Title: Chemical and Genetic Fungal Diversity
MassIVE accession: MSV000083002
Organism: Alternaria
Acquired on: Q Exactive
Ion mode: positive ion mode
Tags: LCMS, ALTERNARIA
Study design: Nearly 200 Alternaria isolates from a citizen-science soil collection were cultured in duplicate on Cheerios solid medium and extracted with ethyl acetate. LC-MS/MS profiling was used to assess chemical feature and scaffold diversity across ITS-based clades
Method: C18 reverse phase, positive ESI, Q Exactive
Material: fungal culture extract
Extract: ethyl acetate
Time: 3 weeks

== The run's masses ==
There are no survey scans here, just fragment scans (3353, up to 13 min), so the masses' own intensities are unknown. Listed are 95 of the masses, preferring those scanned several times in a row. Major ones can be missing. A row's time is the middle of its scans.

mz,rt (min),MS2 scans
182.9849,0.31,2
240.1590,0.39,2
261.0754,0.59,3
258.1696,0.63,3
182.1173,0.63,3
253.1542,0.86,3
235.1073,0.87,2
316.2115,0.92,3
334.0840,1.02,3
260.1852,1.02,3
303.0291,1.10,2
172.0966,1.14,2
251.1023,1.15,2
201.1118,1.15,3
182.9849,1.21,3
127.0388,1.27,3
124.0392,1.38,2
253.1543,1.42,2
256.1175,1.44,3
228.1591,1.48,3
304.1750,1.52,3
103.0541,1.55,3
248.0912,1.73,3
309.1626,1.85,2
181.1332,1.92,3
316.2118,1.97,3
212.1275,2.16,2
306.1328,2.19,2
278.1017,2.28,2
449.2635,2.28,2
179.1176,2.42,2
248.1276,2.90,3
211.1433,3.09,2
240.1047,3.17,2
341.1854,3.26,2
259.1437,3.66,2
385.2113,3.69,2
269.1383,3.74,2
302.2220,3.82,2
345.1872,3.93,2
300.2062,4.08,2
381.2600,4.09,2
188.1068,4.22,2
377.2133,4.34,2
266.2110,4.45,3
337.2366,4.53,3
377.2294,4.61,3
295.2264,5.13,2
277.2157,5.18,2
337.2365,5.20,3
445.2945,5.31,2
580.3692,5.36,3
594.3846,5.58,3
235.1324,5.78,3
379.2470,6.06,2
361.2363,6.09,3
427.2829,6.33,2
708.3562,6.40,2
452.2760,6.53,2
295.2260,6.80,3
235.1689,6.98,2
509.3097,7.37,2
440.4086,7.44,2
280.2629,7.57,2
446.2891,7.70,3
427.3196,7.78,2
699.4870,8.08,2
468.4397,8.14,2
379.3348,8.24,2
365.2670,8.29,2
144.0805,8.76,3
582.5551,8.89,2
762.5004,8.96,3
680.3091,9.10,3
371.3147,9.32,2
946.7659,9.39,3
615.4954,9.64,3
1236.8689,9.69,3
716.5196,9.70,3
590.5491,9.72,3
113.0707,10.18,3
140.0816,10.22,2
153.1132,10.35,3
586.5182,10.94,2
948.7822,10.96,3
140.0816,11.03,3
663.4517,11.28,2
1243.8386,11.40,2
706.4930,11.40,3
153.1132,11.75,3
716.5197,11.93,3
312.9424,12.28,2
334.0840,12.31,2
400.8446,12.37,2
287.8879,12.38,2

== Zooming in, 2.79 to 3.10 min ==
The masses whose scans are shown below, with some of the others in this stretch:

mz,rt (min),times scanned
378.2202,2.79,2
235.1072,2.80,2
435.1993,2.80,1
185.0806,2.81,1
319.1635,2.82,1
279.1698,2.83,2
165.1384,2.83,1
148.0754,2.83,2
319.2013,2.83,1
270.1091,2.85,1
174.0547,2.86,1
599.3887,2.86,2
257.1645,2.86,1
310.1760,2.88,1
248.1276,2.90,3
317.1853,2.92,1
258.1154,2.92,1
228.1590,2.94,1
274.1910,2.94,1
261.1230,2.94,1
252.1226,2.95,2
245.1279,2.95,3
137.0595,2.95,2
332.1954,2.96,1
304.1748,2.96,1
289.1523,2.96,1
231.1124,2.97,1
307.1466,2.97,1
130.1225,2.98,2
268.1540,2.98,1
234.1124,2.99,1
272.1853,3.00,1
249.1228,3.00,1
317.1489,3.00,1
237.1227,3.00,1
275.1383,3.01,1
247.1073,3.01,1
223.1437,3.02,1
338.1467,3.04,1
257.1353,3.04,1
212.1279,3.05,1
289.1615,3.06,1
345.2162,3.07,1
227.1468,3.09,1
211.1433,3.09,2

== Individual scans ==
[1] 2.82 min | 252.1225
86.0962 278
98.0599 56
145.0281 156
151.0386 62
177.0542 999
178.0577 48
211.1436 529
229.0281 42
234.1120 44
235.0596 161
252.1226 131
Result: Likely formula C13H17NO4 ([M+H]+, ion C13H18NO4+).
Ranked candidates for C13H17NO4 [M+H]+: 19% COc1cc(C=CC(=O)NCCCO)ccc1O (in silico); 81% none of these
Peaks: 86.0962: C5H12N+; 98.0599: C5H8NO+; 151.0386: C8H7O3+; 177.0542: C10H9O3+ (loss of C3H9NO); 234.1120: C13H16NO3+ (loss of H2O); 252.1226: C13H18NO4+ (precursor)

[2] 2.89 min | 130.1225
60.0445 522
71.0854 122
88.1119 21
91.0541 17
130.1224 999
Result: Likely formula C7H15NO ([M+H]+, ion C7H16NO+).
Ranked candidates for C7H15NO [M+H]+: 7% N-pentylacetamide, CCCCCNC(C)=O; 4% N-(3-Methylbutyl)acetamide, CC(=O)NCCC(C)C; 89% none of these
Peaks: 60.0445: C2H6NO+ (loss of C5H10); 71.0854: C5H11+ (loss of C2H5NO); 88.1119: C5H14N+ (loss of C2H2O); 130.1224: C7H16NO+ (precursor)

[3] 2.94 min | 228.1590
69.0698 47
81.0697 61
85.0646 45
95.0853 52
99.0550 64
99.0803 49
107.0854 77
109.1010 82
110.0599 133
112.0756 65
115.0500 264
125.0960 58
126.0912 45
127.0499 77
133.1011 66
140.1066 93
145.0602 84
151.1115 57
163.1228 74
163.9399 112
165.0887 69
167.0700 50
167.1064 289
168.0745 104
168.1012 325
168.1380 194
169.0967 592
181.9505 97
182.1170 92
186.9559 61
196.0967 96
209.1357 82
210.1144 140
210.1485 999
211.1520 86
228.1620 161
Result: Composition C12H22NO3+; not identified further.
Peaks: 69.0698: C5H9+; 81.0697: C6H9+; 85.0646: C5H9O+; 95.0853: C7H11+; 99.0803: C6H11O+; 107.0854: C8H11+; 109.1010: C8H13+; 110.0599: C6H8NO+; 112.0756: C6H10NO+; 125.0960: C8H13O+; 126.0912: C7H12NO+; 133.1011: C10H13+; 140.1066: C8H14NO+ (loss of C4H8O2); 151.1115: C10H15O+ (loss of C2H7NO2); 167.1064: C10H15O2+ (loss of C2H7NO); 168.1012: C9H14NO2+ (loss of C3H8O); 168.1380: C10H18NO+ (loss of C2H4O2); 182.1170: C10H16NO2+ (loss of C2H6O); 210.1485: C12H20NO2+ (loss of H2O)

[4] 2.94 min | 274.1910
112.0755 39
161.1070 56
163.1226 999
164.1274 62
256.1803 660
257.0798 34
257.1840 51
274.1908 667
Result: Likely formula C16H23N3O ([M+H]+, ion C16H24N3O+).
Peaks: 161.1070: C10H13N2+; 163.1226: C10H15N2+; 256.1803: C16H22N3+ (loss of H2O); 274.1908: C16H24N3O+ (precursor)

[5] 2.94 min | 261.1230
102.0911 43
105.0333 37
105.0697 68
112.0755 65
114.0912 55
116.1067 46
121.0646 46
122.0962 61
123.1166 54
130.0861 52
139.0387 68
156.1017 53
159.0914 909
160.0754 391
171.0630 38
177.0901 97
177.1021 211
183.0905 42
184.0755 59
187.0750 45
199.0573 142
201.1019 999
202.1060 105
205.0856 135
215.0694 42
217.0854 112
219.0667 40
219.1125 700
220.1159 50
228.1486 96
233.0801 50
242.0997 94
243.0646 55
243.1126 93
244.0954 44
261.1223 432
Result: Composition C14H17N2O3+; not identified further.
Peaks: 102.0911: C5H12NO+; 105.0697: C8H9+; 112.0755: C6H10NO+; 114.0912: C6H12NO+; 121.0646: C8H9O+; 122.0962: C8H12N+; 130.0861: C6H12NO2+; 139.0387: C7H7O3+; 156.1017: C8H14NO2+; 159.0914: C10H11N2+; 160.0754: C10H10NO+; 177.0901: C11H13O2+ (loss of C3H4N2O); 177.1021: C10H13N2O+ (loss of C4H4O2); 183.0905: C12H11N2+ (loss of C2H6O3); 184.0755: C12H10NO+ (loss of C2H7NO2); 187.0750: C12H11O2+ (loss of C2H6N2O); 201.1019: C12H13N2O+ (loss of C2H4O2); 205.0856: C12H13O3+ (loss of C2H4N2); 215.0694: C13H11O3+ (loss of CH6N2); 217.0854: C13H13O3+ (loss of CH4N2); 219.1125: C12H15N2O2+ (loss of C2H2O); 243.1126: C14H15N2O2+ (loss of H2O); 244.0954: C14H14NO3+ (loss of NH3); 261.1223: C14H17N2O3+ (precursor)

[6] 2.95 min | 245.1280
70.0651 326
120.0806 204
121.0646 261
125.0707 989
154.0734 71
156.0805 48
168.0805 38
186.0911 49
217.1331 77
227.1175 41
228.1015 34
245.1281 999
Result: Composition C14H17N2O2+; not identified further.
Peaks: 70.0651: C4H8N+; 120.0806: C8H10N+; 121.0646: C8H9O+; 125.0707: C6H9N2O+; 156.0805: C11H10N+ (loss of C3H7NO2); 186.0911: C12H12NO+ (loss of C2H5NO); 217.1331: C13H17N2O+ (loss of CO); 227.1175: C14H15N2O+ (loss of H2O); 245.1281: C14H17N2O2+ (precursor)

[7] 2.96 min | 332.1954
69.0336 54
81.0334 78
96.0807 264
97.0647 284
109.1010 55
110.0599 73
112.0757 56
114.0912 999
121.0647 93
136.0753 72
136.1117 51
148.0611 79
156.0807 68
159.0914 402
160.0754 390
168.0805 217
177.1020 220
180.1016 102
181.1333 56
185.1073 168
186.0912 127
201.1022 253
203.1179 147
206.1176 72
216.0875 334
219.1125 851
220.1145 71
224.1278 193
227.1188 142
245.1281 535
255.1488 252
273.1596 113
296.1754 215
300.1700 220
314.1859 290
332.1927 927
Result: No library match. Ranked ion formulas (unconfirmed): C18H26N3O3+ 0.73. The first would be C18H25N3O3 as [M+H]+. Under C18H26N3O3+: fragment formulas: 314.1859 C18H24N3O2+, 300.1700 C17H22N3O2+, 296.1754 C18H22N3O+, 273.1596 C16H21N2O2+, 255.1488 C16H19N2O+, 245.1281 C14H17N2O2+, 224.1278 C12H18NO3+, 219.1125 C12H15N2O2+, 206.1176 C12H16NO2+, 203.1179 C12H15N2O+, 201.1022 C12H13N2O+, 186.0912 C12H12NO+, 185.1073 C12H13N2+, 181.1333 C10H17N2O+, 180.1016 C10H14NO2+, 177.1020 C10H13N2O+, 168.0805 C12H10N+, 160.0754 C10H10NO+, 159.0914 C10H11N2+, 156.0807 C11H10N+, 136.1117 C9H14N+, 136.0753 C8H10NO+, 121.0647 C8H9O+, 114.0912 C6H12NO+, 112.0757 C6H10NO+, 110.0599 C6H8NO+, 109.1010 C8H13+, 97.0647 C6H9O+, 96.0807 C6H10N+, 81.0334 C5H5O+, 69.0336 C4H5O+. Neutral losses: H2O to 314.1859, CH4O to 300.1700, 2 H2O to 296.1754.

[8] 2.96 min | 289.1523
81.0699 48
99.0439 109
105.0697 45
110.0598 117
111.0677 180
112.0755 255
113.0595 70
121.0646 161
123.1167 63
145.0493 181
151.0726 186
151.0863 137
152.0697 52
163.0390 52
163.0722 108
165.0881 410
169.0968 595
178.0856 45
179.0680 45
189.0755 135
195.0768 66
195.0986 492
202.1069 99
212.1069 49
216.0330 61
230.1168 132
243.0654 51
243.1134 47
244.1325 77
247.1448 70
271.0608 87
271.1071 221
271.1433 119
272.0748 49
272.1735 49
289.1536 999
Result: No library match. No formula scored well. Fragments with one fitting formula: 169.0968 C8H13N2O2+, 151.0863 C8H11N2O+, 123.1167 C9H15+, 121.0646 C8H9O+, 113.0595 C6H9O2+, 112.0755 C6H10NO+, 110.0598 C6H8NO+, 105.0697 C8H9+, 99.0439 C5H7O2+, 81.0699 C6H9+.

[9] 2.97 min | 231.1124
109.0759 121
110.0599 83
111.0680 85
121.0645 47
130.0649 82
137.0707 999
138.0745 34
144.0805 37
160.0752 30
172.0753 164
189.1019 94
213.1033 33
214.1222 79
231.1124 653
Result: Likely formula C13H14N2O2 ([M+H]+, ion C13H15N2O2+).
Peaks: 109.0759: C6H9N2+; 110.0599: C6H8NO+; 121.0645: C8H9O+; 130.0649: C9H8N+; 137.0707: C7H9N2O+ (loss of C6H6O); 172.0753: C11H10NO+ (loss of C2H5NO); 189.1019: C11H13N2O+ (loss of C2H2O); 231.1124: C13H15N2O2+ (precursor)

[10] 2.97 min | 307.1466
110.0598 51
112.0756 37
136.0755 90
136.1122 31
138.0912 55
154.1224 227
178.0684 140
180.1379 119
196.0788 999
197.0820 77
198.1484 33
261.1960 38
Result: Likely formula C16H22N2O2S ([M+H]+, ion C16H23N2O2S+).
Peaks: 110.0598: C6H8NO+; 136.0755: C8H10NO+; 138.0912: C8H12NO+; 154.1224: C9H16NO+; 178.0684: C10H12NS+; 180.1379: C11H18NO+; 196.0788: C10H14NOS+

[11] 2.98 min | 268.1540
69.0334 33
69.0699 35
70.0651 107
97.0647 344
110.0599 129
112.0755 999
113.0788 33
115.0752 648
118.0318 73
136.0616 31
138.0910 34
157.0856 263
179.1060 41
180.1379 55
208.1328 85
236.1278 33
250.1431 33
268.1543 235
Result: Composition C14H22NO4+; not identified further.
Peaks: 70.0651: C4H8N+; 97.0647: C6H9O+; 110.0599: C6H8NO+; 112.0755: C6H10NO+; 115.0752: C6H11O2+; 157.0856: C8H13O3+; 179.1060: C11H15O2+ (loss of C3H7NO2); 180.1379: C11H18NO+ (loss of C3H4O3); 208.1328: C12H18NO2+ (loss of C2H4O2); 268.1543: C14H22NO4+ (precursor)

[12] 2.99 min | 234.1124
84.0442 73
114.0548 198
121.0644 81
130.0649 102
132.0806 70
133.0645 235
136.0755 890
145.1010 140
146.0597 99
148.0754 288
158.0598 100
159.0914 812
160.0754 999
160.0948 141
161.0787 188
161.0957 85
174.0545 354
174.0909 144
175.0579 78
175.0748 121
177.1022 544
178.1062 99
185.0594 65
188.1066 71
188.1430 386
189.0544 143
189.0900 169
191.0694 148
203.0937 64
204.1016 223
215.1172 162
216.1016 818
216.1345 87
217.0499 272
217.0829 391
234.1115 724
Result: Composition C13H16NO3+; not identified further.
Peaks: 84.0442: C4H6NO+; 114.0548: C5H8NO2+; 121.0644: C8H9O+; 130.0649: C9H8N+; 132.0806: C9H10N+; 133.0645: C9H9O+; 136.0755: C8H10NO+ (loss of C5H6O2); 145.1010: C11H13+ (loss of C2H3NO3); 146.0597: C9H8NO+ (loss of C4H8O2); 148.0754: C9H10NO+ (loss of C4H6O2); 158.0598: C10H8NO+ (loss of C3H8O2); 160.0754: C10H10NO+ (loss of C3H6O2); 161.0957: C11H13O+ (loss of C2H3NO2); 174.0545: C10H8NO2+ (loss of C3H8O); 174.0909: C11H12NO+ (loss of C2H4O2); 175.0748: C11H11O2+ (loss of C2H5NO); 185.0594: C12H9O2+; 188.1066: C12H14NO+ (loss of CH2O2); 189.0544: C11H9O3+ (loss of C2H7N); 189.0900: C12H13O2+ (loss of CH3NO); 191.0694: C11H11O3+ (loss of C2H5N); 204.1016: C12H14NO2+ (loss of CH2O); 216.1016: C13H14NO2+ (loss of H2O); 234.1115: C13H16NO3+ (precursor)

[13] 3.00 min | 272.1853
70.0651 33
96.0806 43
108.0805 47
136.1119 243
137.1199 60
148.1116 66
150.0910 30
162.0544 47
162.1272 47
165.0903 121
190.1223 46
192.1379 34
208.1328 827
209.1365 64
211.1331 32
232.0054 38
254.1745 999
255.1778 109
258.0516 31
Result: Likely formula C14H25NO4 ([M+H]+, ion C14H26NO4+).
Peaks: 96.0806: C6H10N+; 108.0805: C7H10N+; 136.1119: C9H14N+; 148.1116: C10H14N+; 162.1272: C11H16N+; 190.1223: C12H16NO+; 208.1328: C12H18NO2+; 254.1745: C14H24NO3+ (loss of H2O)

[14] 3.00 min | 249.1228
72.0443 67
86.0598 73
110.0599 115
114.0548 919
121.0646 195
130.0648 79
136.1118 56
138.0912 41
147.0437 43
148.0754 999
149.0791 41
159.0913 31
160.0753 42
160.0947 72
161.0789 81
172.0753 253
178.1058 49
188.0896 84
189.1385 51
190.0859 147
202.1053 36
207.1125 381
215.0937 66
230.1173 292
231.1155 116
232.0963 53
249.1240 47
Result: Likely formula C13H16N2O3 ([M+H]+, ion C13H17N2O3+).
Peaks: 72.0443: C3H6NO+; 86.0598: C4H8NO+; 110.0599: C6H8NO+; 114.0548: C5H8NO2+; 121.0646: C8H9O+; 130.0648: C9H8N+; 136.1118: C9H14N+; 138.0912: C8H12NO+; 147.0437: C9H7O2+; 148.0754: C9H10NO+; 160.0753: C10H10NO+ (loss of C3H7NO2); 172.0753: C11H10NO+ (loss of C2H7NO2); 190.0859: C11H12NO2+ (loss of C2H5NO); 207.1125: C11H15N2O2+ (loss of C2H2O); 232.0963: C13H14NO3+ (loss of NH3); 249.1240: C13H17N2O3+ (precursor)

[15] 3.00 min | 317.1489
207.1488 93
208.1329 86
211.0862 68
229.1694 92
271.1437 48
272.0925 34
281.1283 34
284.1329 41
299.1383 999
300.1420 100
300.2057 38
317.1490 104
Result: Likely formula C17H20N2O4 ([M+H]+, ion C17H21N2O4+).
Peaks: 208.1329: C12H18NO2+; 211.0862: C13H11N2O+; 229.1694: C15H21N2+ (loss of C2O4); 271.1437: C16H19N2O2+ (loss of CH2O2); 299.1383: C17H19N2O3+ (loss of H2O); 317.1490: C17H21N2O4+ (precursor)

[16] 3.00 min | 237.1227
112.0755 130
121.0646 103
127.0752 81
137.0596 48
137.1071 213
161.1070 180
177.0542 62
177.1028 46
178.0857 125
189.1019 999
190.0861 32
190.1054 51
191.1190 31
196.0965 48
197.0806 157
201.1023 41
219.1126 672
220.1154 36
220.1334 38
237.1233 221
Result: Likely formula C12H16N2O3 ([M+H]+, ion C12H17N2O3+).
Peaks: 112.0755: C6H10NO+; 121.0646: C8H9O+; 127.0752: C7H11O2+; 137.0596: C8H9O2+; 137.1071: C8H13N2+; 161.1070: C10H13N2+ (loss of C2H4O3); 177.0542: C10H9O3+ (loss of C2H8N2); 177.1028: C10H13N2O+ (loss of C2H4O2); 178.0857: C10H12NO2+ (loss of C2H5NO); 189.1019: C11H13N2O+ (loss of CH4O2); 196.0965: C10H14NO3+ (loss of C2H3N); 201.1023: C12H13N2O+ (loss of 2 H2O); 219.1126: C12H15N2O2+ (loss of H2O); 237.1233: C12H17N2O3+ (precursor)

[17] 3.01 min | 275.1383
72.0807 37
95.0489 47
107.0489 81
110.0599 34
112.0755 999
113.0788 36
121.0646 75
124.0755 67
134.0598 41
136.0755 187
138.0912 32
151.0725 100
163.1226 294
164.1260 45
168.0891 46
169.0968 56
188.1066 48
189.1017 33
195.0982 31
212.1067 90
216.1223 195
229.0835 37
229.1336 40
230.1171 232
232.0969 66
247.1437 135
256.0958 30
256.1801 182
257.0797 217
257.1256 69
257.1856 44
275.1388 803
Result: Likely formula C15H18N2O3 ([M+H]+, ion C15H19N2O3+).
Ranked candidates for C15H18N2O3 [M+H]+: 14% N-acetylaminoglutethimide, CCC1(c2ccc(NC(C)=O)cc2)CCC(=O)NC1=O; 86% none of these
Peaks: 95.0489: C6H7O+; 107.0489: C7H7O+; 112.0755: C6H10NO+; 121.0646: C8H9O+; 124.0755: C7H10NO+; 134.0598: C8H8NO+; 136.0755: C8H10NO+; 163.1226: C10H15N2+; 169.0968: C8H13N2O2+; 188.1066: C12H14NO+ (loss of C3H5NO2); 212.1067: C14H14NO+ (loss of CH5NO2); 229.1336: C14H17N2O+ (loss of CH2O2); 230.1171: C14H16NO2+ (loss of CH3NO); 232.0969: C13H14NO3+ (loss of C2H5N); 247.1437: C14H19N2O2+ (loss of CO); 275.1388: C15H19N2O3+ (precursor)

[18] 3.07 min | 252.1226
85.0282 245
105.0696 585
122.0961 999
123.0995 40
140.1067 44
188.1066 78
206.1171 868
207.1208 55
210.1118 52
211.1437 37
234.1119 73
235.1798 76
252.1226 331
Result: Likely formula C13H17NO4 ([M+H]+, ion C13H18NO4+).
Ranked candidates for C13H17NO4 [M+H]+: 15% O=C(CCC(O)C(=O)O)NCCc1ccccc1 (in silico); 85% none of these
Peaks: 85.0282: C4H5O2+; 105.0696: C8H9+; 122.0961: C8H12N+; 140.1067: C8H14NO+; 188.1066: C12H14NO+ (loss of CH2O2 + H2O); 206.1171: C12H16NO2+ (loss of CH2O2); 210.1118: C11H16NO3+ (loss of C2H2O); 234.1119: C13H16NO3+ (loss of H2O); 252.1226: C13H18NO4+ (precursor)

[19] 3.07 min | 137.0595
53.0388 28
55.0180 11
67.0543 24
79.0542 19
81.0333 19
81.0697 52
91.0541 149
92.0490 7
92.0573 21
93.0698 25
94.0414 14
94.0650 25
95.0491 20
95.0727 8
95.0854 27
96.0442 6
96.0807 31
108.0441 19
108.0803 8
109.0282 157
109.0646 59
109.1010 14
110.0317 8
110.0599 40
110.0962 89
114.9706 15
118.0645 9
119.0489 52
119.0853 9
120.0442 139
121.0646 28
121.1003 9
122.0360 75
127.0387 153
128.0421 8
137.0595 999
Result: Composition C8H9O2+; not identified further.
Ranked candidates for C8H10O3 [M+H-H2O]+: 11% Hydroxytyrosol, OCCc1ccc(O)c(O)c1; 89% none of these
Peaks: 53.0388: C4H5+ (loss of C4H4O2); 55.0180: C3H3O+ (loss of C5H6O); 67.0543: C5H7+ (loss of C3H2O2); 79.0542: C6H7+ (loss of C2H2O2); 81.0333: C5H5O+ (loss of C3H4O); 81.0697: C6H9+ (loss of C2O2); 91.0541: C7H7+ (loss of CH2O2); 93.0698: C7H9+ (loss of CO2); 95.0491: C6H7O+ (loss of C2H2O); 109.0282: C6H5O2+ (loss of C2H4); 109.0646: C7H9O+ (loss of CO); 119.0489: C8H7O+ (loss of H2O); 122.0360: C7H6O2+•; 137.0595: C8H9O2+ (precursor)

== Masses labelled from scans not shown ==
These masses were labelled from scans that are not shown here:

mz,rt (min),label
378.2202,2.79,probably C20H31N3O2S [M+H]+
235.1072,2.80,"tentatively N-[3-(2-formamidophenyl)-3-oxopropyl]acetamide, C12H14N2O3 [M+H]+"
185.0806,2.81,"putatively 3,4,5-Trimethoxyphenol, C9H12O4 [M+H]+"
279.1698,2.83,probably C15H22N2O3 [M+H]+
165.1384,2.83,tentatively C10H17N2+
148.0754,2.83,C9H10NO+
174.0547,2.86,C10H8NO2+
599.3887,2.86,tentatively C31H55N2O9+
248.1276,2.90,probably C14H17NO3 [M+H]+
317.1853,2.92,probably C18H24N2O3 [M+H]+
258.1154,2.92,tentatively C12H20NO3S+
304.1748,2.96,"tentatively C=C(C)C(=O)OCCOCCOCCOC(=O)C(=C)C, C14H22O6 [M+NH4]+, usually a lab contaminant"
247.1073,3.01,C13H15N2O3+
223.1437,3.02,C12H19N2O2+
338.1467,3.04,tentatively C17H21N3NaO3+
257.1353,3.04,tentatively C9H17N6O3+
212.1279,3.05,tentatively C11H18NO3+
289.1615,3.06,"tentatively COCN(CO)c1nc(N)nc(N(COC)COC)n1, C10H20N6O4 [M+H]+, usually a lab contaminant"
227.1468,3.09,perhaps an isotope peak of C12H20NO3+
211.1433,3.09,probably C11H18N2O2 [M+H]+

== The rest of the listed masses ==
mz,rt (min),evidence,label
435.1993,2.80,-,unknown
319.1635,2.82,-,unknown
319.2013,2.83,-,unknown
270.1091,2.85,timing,probably [M+Na]+ of the molecule that gives 248.1276 (C14H17NO3)
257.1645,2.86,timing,probably [M+H-NH3]+ of the molecule that gives 274.1910 (C16H23N3O)
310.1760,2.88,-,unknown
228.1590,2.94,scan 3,C12H22NO3+
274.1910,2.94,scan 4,probably C16H23N3O [M+H]+
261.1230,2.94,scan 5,C14H17N2O3+
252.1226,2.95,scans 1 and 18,probably C13H17NO4 [M+H]+
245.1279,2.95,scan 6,C14H17N2O2+
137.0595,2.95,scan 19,C8H9O2+
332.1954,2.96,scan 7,unknown
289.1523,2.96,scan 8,unknown
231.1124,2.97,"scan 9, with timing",probably [M+H-H2O]+ of the molecule that gives 249.1228 (C13H16N2O3)
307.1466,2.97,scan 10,probably C16H22N2O2S [M+H]+
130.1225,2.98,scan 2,probably C7H15NO [M+H]+
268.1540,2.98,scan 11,C14H22NO4+
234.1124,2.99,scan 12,C13H16NO3+
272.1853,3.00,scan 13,probably C14H25NO4 [M+H]+
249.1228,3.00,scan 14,probably C13H16N2O3 [M+H]+
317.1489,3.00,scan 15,probably C17H20N2O4 [M+H]+
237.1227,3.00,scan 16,probably C12H16N2O3 [M+H]+
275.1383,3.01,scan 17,probably C15H18N2O3 [M+H]+
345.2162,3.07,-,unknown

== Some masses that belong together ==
- At 2.90 min, 2 masses probably come from one molecule, C14H17NO3: 248.1276 [M+H]+ and 270.1091 [M+Na]+.
- At 2.94 min, 2 masses probably come from one molecule, C16H23N3O: 274.1910 [M+H]+ and 257.1645 [M+H-NH3]+.
- At 3.00 min, 2 masses probably come from one molecule, C13H16N2O3: 249.1228 [M+H]+ and 231.1124 [M+H-H2O]+.